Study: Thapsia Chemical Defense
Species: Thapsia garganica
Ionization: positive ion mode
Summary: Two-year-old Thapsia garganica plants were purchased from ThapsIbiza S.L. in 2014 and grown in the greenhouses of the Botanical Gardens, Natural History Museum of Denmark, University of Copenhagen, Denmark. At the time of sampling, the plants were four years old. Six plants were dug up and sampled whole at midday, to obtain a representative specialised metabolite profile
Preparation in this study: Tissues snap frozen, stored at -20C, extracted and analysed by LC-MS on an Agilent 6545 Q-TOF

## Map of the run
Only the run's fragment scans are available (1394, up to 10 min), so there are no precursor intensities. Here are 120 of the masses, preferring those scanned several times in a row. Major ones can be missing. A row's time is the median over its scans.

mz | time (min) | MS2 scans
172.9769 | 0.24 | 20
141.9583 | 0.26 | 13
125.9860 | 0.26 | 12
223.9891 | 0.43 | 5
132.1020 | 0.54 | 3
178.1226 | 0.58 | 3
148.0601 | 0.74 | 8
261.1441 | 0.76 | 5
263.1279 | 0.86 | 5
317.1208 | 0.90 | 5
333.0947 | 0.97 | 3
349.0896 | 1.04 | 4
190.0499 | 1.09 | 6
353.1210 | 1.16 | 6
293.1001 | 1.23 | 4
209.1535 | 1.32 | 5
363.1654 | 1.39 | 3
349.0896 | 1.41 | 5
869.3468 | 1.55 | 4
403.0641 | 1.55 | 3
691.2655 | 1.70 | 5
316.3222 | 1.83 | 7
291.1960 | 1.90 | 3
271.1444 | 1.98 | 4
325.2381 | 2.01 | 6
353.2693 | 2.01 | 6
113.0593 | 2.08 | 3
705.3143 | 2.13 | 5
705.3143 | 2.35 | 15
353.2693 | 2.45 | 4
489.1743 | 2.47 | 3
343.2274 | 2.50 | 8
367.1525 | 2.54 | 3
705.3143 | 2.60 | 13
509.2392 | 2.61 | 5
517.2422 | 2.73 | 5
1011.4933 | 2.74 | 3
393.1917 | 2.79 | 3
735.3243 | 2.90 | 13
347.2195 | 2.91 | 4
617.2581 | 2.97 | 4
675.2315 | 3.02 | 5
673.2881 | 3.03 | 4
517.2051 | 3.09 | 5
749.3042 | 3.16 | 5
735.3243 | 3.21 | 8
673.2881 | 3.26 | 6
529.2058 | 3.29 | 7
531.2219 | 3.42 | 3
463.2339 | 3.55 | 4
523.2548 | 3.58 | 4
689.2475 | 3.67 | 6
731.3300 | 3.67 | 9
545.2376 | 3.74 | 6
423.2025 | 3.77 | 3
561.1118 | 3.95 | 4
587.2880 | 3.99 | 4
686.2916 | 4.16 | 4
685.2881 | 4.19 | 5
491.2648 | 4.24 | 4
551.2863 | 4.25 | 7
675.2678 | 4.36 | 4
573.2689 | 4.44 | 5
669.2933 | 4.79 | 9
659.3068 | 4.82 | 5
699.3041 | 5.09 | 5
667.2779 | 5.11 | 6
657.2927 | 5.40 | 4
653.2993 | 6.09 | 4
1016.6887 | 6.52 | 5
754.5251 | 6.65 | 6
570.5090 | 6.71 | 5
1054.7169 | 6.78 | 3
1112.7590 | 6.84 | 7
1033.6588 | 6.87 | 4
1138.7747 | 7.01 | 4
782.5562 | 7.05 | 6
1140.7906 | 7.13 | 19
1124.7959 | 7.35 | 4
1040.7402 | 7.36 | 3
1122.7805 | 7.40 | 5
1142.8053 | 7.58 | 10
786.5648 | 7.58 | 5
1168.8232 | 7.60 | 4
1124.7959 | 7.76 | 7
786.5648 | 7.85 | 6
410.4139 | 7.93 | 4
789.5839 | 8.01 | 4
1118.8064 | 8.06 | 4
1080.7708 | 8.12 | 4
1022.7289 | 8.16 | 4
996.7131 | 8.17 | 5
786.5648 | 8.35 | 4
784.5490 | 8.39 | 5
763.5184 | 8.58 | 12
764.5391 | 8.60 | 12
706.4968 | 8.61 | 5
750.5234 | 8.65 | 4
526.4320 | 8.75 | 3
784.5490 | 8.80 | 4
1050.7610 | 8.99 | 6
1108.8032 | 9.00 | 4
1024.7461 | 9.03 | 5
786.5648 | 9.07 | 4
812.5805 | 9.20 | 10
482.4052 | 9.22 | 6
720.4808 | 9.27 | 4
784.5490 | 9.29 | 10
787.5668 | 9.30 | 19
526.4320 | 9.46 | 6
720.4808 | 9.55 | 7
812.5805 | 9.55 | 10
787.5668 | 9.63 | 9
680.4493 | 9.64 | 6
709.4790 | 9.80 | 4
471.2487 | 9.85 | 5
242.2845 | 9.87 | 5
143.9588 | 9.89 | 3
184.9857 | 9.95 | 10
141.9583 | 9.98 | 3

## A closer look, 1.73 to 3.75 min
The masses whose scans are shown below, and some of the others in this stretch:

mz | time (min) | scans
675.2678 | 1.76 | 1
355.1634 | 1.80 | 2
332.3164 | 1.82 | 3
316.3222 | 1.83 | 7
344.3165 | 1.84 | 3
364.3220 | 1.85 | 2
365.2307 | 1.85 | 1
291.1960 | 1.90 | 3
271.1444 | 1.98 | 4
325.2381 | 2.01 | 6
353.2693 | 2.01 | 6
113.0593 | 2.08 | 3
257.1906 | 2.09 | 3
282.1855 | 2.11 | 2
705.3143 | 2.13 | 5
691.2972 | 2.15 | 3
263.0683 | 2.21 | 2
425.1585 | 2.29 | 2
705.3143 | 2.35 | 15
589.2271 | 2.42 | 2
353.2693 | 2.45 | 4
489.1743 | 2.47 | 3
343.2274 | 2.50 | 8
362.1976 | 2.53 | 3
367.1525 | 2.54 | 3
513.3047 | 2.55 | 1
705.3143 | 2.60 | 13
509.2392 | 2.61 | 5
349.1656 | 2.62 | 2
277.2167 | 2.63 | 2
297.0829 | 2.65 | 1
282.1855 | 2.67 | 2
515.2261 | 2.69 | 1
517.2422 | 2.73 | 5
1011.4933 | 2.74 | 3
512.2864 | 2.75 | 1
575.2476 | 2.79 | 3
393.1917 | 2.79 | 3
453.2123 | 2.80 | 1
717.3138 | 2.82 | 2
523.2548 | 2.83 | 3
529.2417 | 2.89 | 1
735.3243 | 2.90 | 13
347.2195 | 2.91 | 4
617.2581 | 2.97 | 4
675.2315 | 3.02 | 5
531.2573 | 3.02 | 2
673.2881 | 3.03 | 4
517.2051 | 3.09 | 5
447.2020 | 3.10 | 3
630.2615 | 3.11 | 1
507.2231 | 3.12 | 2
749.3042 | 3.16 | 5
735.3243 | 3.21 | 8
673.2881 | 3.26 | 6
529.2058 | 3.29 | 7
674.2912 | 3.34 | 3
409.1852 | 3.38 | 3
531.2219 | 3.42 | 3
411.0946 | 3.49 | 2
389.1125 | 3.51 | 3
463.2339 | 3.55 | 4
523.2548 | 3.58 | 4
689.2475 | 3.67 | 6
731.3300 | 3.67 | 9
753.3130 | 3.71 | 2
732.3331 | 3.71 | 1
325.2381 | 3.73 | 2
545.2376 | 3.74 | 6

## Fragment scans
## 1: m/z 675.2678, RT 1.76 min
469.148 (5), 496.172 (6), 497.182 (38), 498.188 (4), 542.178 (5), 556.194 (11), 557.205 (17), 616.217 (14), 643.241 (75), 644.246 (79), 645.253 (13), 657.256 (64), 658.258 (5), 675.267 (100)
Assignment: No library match. Candidate ion formulas, none certain: C34H43O14+, score 0.44. Losses from the precursor: H2O to 657.256, CH2O to 645.253, CH4O to 643.241.

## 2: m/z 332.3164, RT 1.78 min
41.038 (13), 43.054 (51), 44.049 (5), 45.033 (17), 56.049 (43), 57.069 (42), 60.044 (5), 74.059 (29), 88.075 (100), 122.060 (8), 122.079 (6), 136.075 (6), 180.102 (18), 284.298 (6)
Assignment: Ion C19H42NO3+, likely [M+H]+ of C19H41NO3; structure open. Estimated probability 0.84. Likely class: Organonitrogen compounds.
Possible structures for C19H41NO3 [M+H]+ (probability): CCCCCCCCCCCCCCC[N+]([O-])(CCO)CCO (in silico): 0.16 | none of these: 0.84
Peak assignments: m/z 41.038 C3H5+ | m/z 43.054 C3H7+ | m/z 44.049 C2H6N+ | m/z 45.033 C2H5O+ | m/z 56.049 C3H6N+ | m/z 57.069 C4H9+ | m/z 60.044 C2H6NO+ | m/z 74.059 C3H8NO+ | m/z 88.075 C4H10NO+

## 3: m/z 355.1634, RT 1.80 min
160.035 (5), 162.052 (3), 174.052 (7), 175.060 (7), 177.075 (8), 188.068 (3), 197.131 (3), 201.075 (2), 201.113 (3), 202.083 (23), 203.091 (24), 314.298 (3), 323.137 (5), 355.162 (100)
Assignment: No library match. No formula scored well. Losses from the precursor: CH4O to 323.137.

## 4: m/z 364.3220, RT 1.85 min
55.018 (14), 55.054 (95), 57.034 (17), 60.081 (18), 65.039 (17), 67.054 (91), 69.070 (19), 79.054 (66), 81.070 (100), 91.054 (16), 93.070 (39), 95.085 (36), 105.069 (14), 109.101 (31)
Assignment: Ion C23H42NO2+, likely [M]+ of C23H42NO2; structure open. Estimated probability 0.90. Likely class: Organonitrogen compounds.
Peak assignments: m/z 55.018 C3H3O+ | m/z 55.054 C4H7+ | m/z 57.034 C3H5O+ | m/z 60.081 C3H10N+ | m/z 65.039 C5H5+ | m/z 67.054 C5H7+ | m/z 69.070 C5H9+ | m/z 79.054 C6H7+ | m/z 81.070 C6H9+ | m/z 91.054 C7H7+ | m/z 93.070 C7H9+ | m/z 95.085 C7H11+ | m/z 105.069 C8H9+ | m/z 109.101 C8H13+

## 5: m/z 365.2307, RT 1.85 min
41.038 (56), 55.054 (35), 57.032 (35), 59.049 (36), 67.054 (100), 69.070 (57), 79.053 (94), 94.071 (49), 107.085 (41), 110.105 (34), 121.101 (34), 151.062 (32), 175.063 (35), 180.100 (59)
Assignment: Ion formula probably C21H33O5+. Estimated probability 0.80.
Peak assignments: m/z 41.038 C3H5+ | m/z 55.054 C4H7+ | m/z 57.032 C3H5O+ | m/z 59.049 C3H7O+ | m/z 67.054 C5H7+ | m/z 69.070 C5H9+ | m/z 79.053 C6H7+ | m/z 107.085 C8H11+ | m/z 121.101 C9H13+

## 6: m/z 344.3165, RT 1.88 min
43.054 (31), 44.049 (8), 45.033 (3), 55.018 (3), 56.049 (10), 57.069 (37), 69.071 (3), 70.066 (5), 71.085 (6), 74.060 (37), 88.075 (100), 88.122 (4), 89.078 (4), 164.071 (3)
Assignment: Ion C20H42NO3+, likely [M+H]+ of C20H41NO3; structure open. Estimated probability 0.82.
Peak assignments: m/z 43.054 C3H7+ | m/z 44.049 C2H6N+ | m/z 56.049 C3H6N+ | m/z 57.069 C4H9+ | m/z 70.066 C4H8N+ | m/z 71.085 C5H11+ | m/z 74.060 C3H8NO+ | m/z 88.075 C4H10NO+

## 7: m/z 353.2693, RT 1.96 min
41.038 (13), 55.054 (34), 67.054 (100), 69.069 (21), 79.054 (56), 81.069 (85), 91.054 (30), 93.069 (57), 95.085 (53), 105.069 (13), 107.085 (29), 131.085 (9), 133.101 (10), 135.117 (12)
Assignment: Likely the lipid MG 18:3 (C21H36O4, [M+H]+). Estimated probability 0.78.
Peak assignments: m/z 41.038 C3H5+ | m/z 55.054 C4H7+ | m/z 67.054 C5H7+ | m/z 69.069 C5H9+ | m/z 79.054 C6H7+ | m/z 81.069 C6H9+ | m/z 91.054 C7H7+ | m/z 93.069 C7H9+ | m/z 95.085 C7H11+ | m/z 105.069 C8H9+ | m/z 107.085 C8H11+ | m/z 131.085 C10H11+ | m/z 133.101 C10H13+ | m/z 135.117 C10H15+

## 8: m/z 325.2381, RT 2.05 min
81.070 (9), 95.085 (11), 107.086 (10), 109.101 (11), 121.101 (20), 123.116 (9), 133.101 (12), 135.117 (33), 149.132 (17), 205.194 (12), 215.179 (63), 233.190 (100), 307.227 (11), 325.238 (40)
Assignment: Likely the lipid MG 16:3 (C19H32O4, [M+H]+). Estimated probability 0.86.
Peak assignments: m/z 81.070 C6H9+ | m/z 95.085 C7H11+ | m/z 107.086 C8H11+ | m/z 109.101 C8H13+ | m/z 121.101 C9H13+ | m/z 123.116 C9H15+ | m/z 133.101 C10H13+ | m/z 135.117 C10H15+ | m/z 149.132 C11H17+ | m/z 205.194 C15H25+ | m/z 215.179 C16H23+ | m/z 233.190 C16H25O+ | m/z 307.227 C19H31O3+ | m/z 325.238 precursor

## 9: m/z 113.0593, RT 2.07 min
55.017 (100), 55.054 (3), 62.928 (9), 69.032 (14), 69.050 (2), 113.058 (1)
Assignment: Ion C6H9O2+, likely [M+H]+ of C6H8O2; structure open. Estimated probability 0.73.
Peak assignments: m/z 55.017 C3H3O+

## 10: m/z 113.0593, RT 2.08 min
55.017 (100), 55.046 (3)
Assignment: Ion formula C6H9O2+; adduct and structure open. A better scan would help confirm this. Estimated probability 0.96.
Peak assignments: m/z 55.017 C3H3O+

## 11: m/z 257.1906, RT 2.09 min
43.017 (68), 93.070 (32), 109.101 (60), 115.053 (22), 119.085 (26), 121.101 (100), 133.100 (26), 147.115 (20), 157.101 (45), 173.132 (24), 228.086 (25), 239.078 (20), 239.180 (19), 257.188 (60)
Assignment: Ion formula C18H25O+; adduct and structure open. A better scan would help confirm this. Estimated probability 0.96.
Possible structures for C18H24O [M+H]+ (probability): CC(=O)C=CC=C(C)C=CC1=C(C)C=CCC1(C)C (in silico): 0.11 | CC12CCC=C1C1CCC3=CC(=O)CCC3C1CC2: 0.03 | CC(=O)C=CC=C(C)C=CC=C(C)C=CC=C(C)C (in silico): 0.03 | none of these: 0.83
Peak assignments: m/z 43.017 C2H3O+ | m/z 93.070 C7H9+ | m/z 109.101 C8H13+ | m/z 115.053 C9H7+ | m/z 119.085 C9H11+ | m/z 121.101 C9H13+ | m/z 133.100 C10H13+ | m/z 157.101 C12H13+ | m/z 173.132 C13H17+ | m/z 239.180 C18H23+ | m/z 257.188 precursor

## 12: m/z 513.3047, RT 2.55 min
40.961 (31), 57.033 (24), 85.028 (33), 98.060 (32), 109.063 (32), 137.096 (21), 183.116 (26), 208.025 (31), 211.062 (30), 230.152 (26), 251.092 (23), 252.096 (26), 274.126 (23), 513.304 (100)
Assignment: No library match. No formula scored well. Fragments with one fitting formula: 57.033 C3H5O+.

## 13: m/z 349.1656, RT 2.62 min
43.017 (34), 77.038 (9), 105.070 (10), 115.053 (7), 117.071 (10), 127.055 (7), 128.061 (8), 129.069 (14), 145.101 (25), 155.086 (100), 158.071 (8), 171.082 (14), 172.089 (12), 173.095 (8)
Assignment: Ion formula probably C19H25O6+. A better scan would help confirm this. Estimated probability 0.90.
Peak assignments: m/z 43.017 C2H3O+ | m/z 77.038 C6H5+ | m/z 105.070 C8H9+ | m/z 115.053 C9H7+ | m/z 117.071 C9H9+ | m/z 127.055 C10H7+ | m/z 129.069 C10H9+ | m/z 145.101 C11H13+ | m/z 155.086 C12H11+ | m/z 172.089 C12H12O+• | m/z 173.095 C12H13O+

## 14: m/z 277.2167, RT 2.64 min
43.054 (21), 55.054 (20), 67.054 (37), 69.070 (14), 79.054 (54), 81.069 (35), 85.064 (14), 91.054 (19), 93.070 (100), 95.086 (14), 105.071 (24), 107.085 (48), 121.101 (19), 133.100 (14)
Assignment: A weak lead: FA 18:3;O, C18H30O3, [M+H-H2O]+. Estimated probability 0.69.
Peak assignments: m/z 43.054 C3H7+ | m/z 55.054 C4H7+ | m/z 67.054 C5H7+ | m/z 69.070 C5H9+ | m/z 79.054 C6H7+ | m/z 81.069 C6H9+ | m/z 85.064 C5H9O+ | m/z 91.054 C7H7+ | m/z 93.070 C7H9+ | m/z 95.086 C7H11+ | m/z 107.085 C8H11+ | m/z 121.101 C9H13+ | m/z 133.100 C10H13+

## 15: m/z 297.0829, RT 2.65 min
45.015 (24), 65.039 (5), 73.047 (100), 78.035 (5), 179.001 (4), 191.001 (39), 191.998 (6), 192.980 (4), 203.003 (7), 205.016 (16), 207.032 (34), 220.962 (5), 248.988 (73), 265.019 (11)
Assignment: Likely siloxane background ion. Estimated probability 0.95.

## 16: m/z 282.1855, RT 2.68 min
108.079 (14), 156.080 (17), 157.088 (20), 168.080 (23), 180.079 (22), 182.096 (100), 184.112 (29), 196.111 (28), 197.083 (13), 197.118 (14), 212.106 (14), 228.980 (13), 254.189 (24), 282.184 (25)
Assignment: Ion C19H24NO+, likely [M+H]+ of C19H23NO; structure open. Estimated probability 0.81.
Peak assignments: m/z 156.080 C11H10N+ | m/z 157.088 C11H11N+• | m/z 168.080 C12H10N+ | m/z 180.079 C13H10N+ | m/z 182.096 C13H12N+ | m/z 184.112 C13H14N+ | m/z 196.111 C14H14N+ | m/z 197.083 C13H11NO+• | m/z 197.118 C14H15N+• | m/z 212.106 C14H14NO+ | m/z 254.189 C18H24N+ | m/z 282.184 precursor

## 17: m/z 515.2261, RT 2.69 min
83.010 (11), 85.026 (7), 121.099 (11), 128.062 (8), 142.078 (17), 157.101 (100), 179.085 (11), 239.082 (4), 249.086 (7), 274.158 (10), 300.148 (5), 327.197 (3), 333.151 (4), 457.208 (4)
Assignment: Ion C26H36NaO9+, likely [M+Na]+ of C26H36O9; structure open. This ion alone may not settle the call. Estimated probability 0.73.
Peak assignments: m/z 83.010 C2H4NaO2+ | m/z 85.026 C2H6NaO2+ | m/z 142.078 C11H10+• | m/z 157.101 C12H13+ | m/z 179.085 C14H11+ | m/z 274.158 C17H22O3+• | m/z 333.151 C13H26NaO8+

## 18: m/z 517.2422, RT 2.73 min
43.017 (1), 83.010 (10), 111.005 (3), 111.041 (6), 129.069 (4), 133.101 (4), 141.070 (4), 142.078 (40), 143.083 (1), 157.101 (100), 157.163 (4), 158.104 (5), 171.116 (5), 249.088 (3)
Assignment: Ion C26H38NaO9+, likely [M+Na]+ of C26H38O9; structure open. Estimated probability 0.85. Likely class: Prenol lipids. This ion alone may not settle the call.
Peak assignments: m/z 83.010 C2H4NaO2+ | m/z 111.041 C4H8NaO2+ | m/z 133.101 C10H13+ | m/z 141.070 C11H9+ | m/z 142.078 C11H10+• | m/z 157.101 C12H13+ | m/z 171.116 C13H15+

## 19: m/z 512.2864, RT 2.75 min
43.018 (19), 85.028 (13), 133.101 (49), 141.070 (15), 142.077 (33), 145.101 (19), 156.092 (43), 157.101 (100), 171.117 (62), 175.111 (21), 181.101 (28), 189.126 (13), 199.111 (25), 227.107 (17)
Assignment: Comes out with scan 18, and together they fit one molecule, C26H38O9, as [M+Na]+ there and [M+NH4]+ here. So this ion is probably C26H42NO9+.
Peak assignments: m/z 43.018 C2H3O+ | m/z 85.028 C4H5O2+ | m/z 133.101 C10H13+ | m/z 141.070 C11H9+ | m/z 142.077 C11H10+• | m/z 145.101 C11H13+ | m/z 156.092 C12H12+• | m/z 157.101 C12H13+ | m/z 171.117 C13H15+ | m/z 175.111 C12H15O+ | m/z 181.101 C14H13+ | m/z 189.126 C13H17O+ | m/z 199.111 C14H15O+ | m/z 227.107 C15H15O2+

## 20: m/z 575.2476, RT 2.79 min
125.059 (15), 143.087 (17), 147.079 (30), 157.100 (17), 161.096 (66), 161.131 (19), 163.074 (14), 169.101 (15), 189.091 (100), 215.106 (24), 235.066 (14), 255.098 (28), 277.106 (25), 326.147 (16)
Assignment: Ion formula probably C30H39O11+. Estimated probability 0.55.
Peak assignments: m/z 125.059 C7H9O2+ | m/z 157.100 C12H13+ | m/z 161.096 C11H13O+ | m/z 161.131 C12H17+ | m/z 163.074 C10H11O2+ | m/z 169.101 C13H13+ | m/z 189.091 C12H13O2+ | m/z 215.106 C14H15O2+ | m/z 277.106 C15H17O5+

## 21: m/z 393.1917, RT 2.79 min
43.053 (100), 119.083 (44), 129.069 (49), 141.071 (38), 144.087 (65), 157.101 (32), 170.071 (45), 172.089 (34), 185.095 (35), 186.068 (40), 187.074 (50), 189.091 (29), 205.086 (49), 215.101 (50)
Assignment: Ion formula probably C21H29O7+. A better scan would help confirm this. Estimated probability 0.75.
Peak assignments: m/z 43.053 C3H7+ | m/z 129.069 C10H9+ | m/z 141.071 C11H9+ | m/z 157.101 C12H13+ | m/z 170.071 C12H10O+• | m/z 172.089 C12H12O+• | m/z 185.095 C13H13O+ | m/z 186.068 C12H10O2+• | m/z 187.074 C12H11O2+ | m/z 189.091 C12H13O2+ | m/z 205.086 C12H13O3+

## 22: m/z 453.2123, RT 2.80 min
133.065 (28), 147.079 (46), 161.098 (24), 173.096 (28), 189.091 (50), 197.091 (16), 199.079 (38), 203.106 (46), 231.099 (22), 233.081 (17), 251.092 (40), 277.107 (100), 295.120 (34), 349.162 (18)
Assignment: Ion C23H33O9+, likely [M+H]+ of C23H32O9; structure open. Estimated probability 0.87.
Peak assignments: m/z 133.065 C9H9O+ | m/z 147.079 C10H11O+ | m/z 173.096 C12H13O+ | m/z 189.091 C12H13O2+ | m/z 203.106 C13H15O2+ | m/z 233.081 C13H13O4+ | m/z 251.092 C13H15O5+ | m/z 277.107 C15H17O5+ | m/z 349.162 C19H25O6+

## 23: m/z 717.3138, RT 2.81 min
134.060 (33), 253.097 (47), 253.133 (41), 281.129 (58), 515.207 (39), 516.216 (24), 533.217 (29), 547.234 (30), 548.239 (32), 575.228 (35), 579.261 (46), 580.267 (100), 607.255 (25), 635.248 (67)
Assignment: Ion formula probably C38H45N4O10+. A better scan would help confirm this. Estimated probability 0.73.
Possible structures for C38H44N4O10 [M+H]+ (probability): COC(=O)CCc1c(CC(=O)OC)c2cc3nc(cc4nc(cc5[nH]c(cc1[nH]2)c(CCC(=O)OC)c5CC(=O)OC)C(C)(O)C4(C)O)C(C)=C3C: 0.24 | COC(=O)CCc1c(CC(=O)OC)c2cc3nc(cc4[nH]c(cc5nc(cc1[nH]2)C(O)(CCC(=O)OC)C5(O)CC(=O)OC)c(C)c4C)C(C)=C3C: 0.16 | none of these: 0.60
Peak assignments: m/z 134.060 C8H8NO+ | m/z 253.097 C15H13N2O2+ | m/z 253.133 C16H17N2O+ | m/z 281.129 C17H17N2O2+ | m/z 515.207 C31H31O7+ | m/z 516.216 C29H30N3O6+ | m/z 533.217 C31H33O8+ | m/z 547.234 C32H35O8+ | m/z 575.228 C33H35O9+ | m/z 635.248 C36H35N4O7+

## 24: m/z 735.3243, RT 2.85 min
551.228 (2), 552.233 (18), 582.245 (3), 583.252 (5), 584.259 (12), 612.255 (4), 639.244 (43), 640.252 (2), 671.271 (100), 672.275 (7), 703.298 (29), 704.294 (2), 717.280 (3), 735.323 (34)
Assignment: Ion formula probably C38H47N4O11+. This ion alone may not settle the call. Estimated probability 0.62.
Peak assignments: m/z 639.244 C35H35N4O8+ | m/z 671.271 C36H39N4O9+ | m/z 703.298 C37H43N4O10+ | m/z 735.323 precursor

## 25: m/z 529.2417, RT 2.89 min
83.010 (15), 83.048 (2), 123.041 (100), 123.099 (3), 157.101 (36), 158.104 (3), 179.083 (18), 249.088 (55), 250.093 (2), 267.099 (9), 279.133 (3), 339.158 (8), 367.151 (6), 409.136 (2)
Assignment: Ion formula probably C27H38NaO9+. Estimated probability 0.57.
Possible structures for C27H38O9 [M+Na]+ (probability): CC=C(C)C(=O)OC1C=C(C)C2C3OC(=O)C(C)(O)C3C(OC(=O)C(C)CC)CC(C)(OC(C)=O)C12: 0.21 | none of these: 0.79
Peak assignments: m/z 83.010 C2H4NaO2+ | m/z 123.041 C5H8NaO2+ | m/z 157.101 C12H13+ | m/z 249.088 C15H14NaO2+ | m/z 367.151 C20H24NaO5+

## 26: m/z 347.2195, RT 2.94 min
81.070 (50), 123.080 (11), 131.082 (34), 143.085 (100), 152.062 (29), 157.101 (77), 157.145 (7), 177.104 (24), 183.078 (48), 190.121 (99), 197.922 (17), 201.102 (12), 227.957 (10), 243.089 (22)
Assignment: Ion formula probably C21H31O4+. A better scan would help confirm this. Estimated probability 0.65.
Possible structures for C21H30O4 [M+H]+ (probability): CC(=O)OC1CCC2(C)C(=CC(O)C3C4CCC(=O)C4(C)CCC32)C1: 0.18 | 3beta-Acetoxy-19-hydroxyandrost-5-en-17-one, CC(=O)OC1CCC2(CO)C(=CCC3C4CCC(=O)C4(C)CCC32)C1: 0.05 | CC(=O)OC1C=C2CC(O)CCC2(C)C2CCC3(C)C(=O)CCC3C12: 0.04 | none of these: 0.73
Peak assignments: m/z 81.070 C6H9+ | m/z 123.080 C8H11O+ | m/z 143.085 C11H11+ | m/z 152.062 C12H8+• | m/z 157.101 C12H13+

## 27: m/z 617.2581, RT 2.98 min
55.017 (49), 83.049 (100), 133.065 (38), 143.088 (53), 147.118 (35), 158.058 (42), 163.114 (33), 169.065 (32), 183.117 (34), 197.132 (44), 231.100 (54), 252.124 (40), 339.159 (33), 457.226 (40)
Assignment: [M+Na]+ of C30H42O12; best candidate, uncertain: CC=C(C)C(=O)OC1C(C)=C2C(C1OC(=O)CCC)C(C)(OC(C)=O)CC(OC(=O)CCC)C1(O)C2OC(=O)C1(C)O. A better scan would help confirm this. Estimated probability 0.66.
Possible structures for C30H42O12 [M+Na]+ (probability): CC=C(C)C(=O)OC1C(C)=C2C(C1OC(=O)CCC)C(C)(OC(C)=O)CC(OC(=O)CCC)C1(O)C2OC(=O)C1(C)O: 0.66 | none of these: 0.34
Peak assignments: m/z 55.017 C3H3O+ | m/z 83.049 C5H7O+ | m/z 133.065 C9H9O+ | m/z 169.065 C12H9O+ | m/z 183.117 C14H15+ | m/z 197.132 C15H17+ | m/z 339.159 C21H23O4+ | m/z 457.226 C19H37O12+

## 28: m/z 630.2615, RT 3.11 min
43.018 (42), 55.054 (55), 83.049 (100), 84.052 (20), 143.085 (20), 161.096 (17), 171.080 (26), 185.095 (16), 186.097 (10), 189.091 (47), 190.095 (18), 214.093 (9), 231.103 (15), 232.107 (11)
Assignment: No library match. No formula scored well. Fragments with one fitting formula: 143.085 C11H11+, 55.054 C4H7+, 43.018 C2H3O+.

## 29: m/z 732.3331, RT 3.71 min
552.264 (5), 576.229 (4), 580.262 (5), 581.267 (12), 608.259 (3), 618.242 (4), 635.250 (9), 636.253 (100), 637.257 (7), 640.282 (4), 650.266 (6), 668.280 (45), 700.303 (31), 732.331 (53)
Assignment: Ion C39H47N4O10+, likely [M+H]+ of C39H46N4O10; structure open. The selected precursor is its M+1 isotope peak. Estimated probability 0.74.

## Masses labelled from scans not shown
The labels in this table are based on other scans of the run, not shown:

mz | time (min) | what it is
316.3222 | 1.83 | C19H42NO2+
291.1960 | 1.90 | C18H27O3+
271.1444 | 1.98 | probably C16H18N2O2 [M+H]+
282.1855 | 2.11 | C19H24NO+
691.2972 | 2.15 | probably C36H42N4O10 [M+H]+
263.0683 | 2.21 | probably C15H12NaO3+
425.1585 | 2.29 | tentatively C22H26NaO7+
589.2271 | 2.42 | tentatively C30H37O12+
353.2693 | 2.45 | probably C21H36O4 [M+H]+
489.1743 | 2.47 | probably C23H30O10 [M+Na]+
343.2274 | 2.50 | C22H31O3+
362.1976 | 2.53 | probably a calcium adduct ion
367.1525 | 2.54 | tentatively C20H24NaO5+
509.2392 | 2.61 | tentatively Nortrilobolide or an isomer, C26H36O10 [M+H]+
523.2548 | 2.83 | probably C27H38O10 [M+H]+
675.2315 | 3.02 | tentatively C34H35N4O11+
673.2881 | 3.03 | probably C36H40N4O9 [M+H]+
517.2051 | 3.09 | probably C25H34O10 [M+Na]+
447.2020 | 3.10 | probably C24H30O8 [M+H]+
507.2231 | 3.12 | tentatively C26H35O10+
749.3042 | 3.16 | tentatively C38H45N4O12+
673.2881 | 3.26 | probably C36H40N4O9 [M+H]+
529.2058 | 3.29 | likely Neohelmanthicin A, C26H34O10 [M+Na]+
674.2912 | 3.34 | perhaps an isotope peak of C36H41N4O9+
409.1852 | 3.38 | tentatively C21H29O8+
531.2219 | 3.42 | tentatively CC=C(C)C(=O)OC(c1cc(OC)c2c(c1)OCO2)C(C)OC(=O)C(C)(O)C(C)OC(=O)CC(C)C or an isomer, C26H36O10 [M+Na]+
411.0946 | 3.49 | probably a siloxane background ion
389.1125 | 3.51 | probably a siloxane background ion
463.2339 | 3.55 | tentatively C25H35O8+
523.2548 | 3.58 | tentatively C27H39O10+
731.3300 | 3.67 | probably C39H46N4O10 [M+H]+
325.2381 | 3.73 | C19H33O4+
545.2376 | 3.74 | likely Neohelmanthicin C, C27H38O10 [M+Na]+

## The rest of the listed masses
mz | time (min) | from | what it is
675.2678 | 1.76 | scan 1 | unknown
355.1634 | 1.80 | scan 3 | unknown
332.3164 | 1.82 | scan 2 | probably C19H41NO3 [M+H]+
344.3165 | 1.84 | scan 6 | probably C20H41NO3 [M+H]+
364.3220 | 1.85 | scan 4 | probably C23H42NO2 [M]+
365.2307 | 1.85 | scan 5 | tentatively C21H33O5+
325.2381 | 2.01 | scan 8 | likely MG 16:3, C19H32O4 [M+H]+
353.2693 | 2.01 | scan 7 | likely MG 18:3, C21H36O4 [M+H]+
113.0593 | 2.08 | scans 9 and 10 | probably C6H8O2 [M+H]+
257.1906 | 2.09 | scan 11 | probably C18H25O+
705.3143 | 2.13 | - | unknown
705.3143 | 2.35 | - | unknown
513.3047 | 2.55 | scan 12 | unknown
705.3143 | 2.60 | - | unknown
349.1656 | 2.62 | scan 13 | tentatively C19H25O6+
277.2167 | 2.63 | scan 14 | tentatively FA 18:3;O, C18H30O3 [M+H-H2O]+
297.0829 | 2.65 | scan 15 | probably a siloxane background ion
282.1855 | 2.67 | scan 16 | probably C19H23NO [M+H]+
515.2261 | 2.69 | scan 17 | probably C26H36O9 [M+Na]+
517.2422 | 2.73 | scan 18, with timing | probably [M+Na]+ of the molecule that gives 512.2864 (C26H38O9)
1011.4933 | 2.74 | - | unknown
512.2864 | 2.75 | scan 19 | probably C26H38O9 [M+NH4]+
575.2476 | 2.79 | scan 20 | tentatively C30H39O11+
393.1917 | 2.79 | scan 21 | tentatively C21H29O7+
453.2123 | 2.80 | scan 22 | probably C23H32O9 [M+H]+
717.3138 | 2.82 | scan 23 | tentatively C38H45N4O10+
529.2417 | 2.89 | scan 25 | tentatively C27H38NaO9+
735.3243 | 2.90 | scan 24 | tentatively C38H47N4O11+
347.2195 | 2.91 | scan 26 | tentatively C21H31O4+
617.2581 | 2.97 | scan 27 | tentatively CC=C(C)C(=O)OC1C(C)=C2C(C1OC(=O)CCC)C(C)(OC(C)=O)CC(OC(=O)CCC)C1(O)C2OC(=O)C1(C)O, C30H42O12 [M+Na]+
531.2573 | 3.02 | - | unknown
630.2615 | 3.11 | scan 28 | unknown
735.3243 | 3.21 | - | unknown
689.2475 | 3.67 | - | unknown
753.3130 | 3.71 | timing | probably [M+Na]+ of the molecule that gives 731.3300 (C39H46N4O10)
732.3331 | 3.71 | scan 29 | perhaps an isotope peak of C39H47N4O10+

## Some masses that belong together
- At 2.75 min, 2 masses probably come from one molecule, C26H38O9: 512.2864 [M+NH4]+ and 517.2422 [M+Na]+.
- At 3.67 min, 2 masses probably come from one molecule, C39H46N4O10: 731.3300 [M+H]+ and 753.3130 [M+Na]+.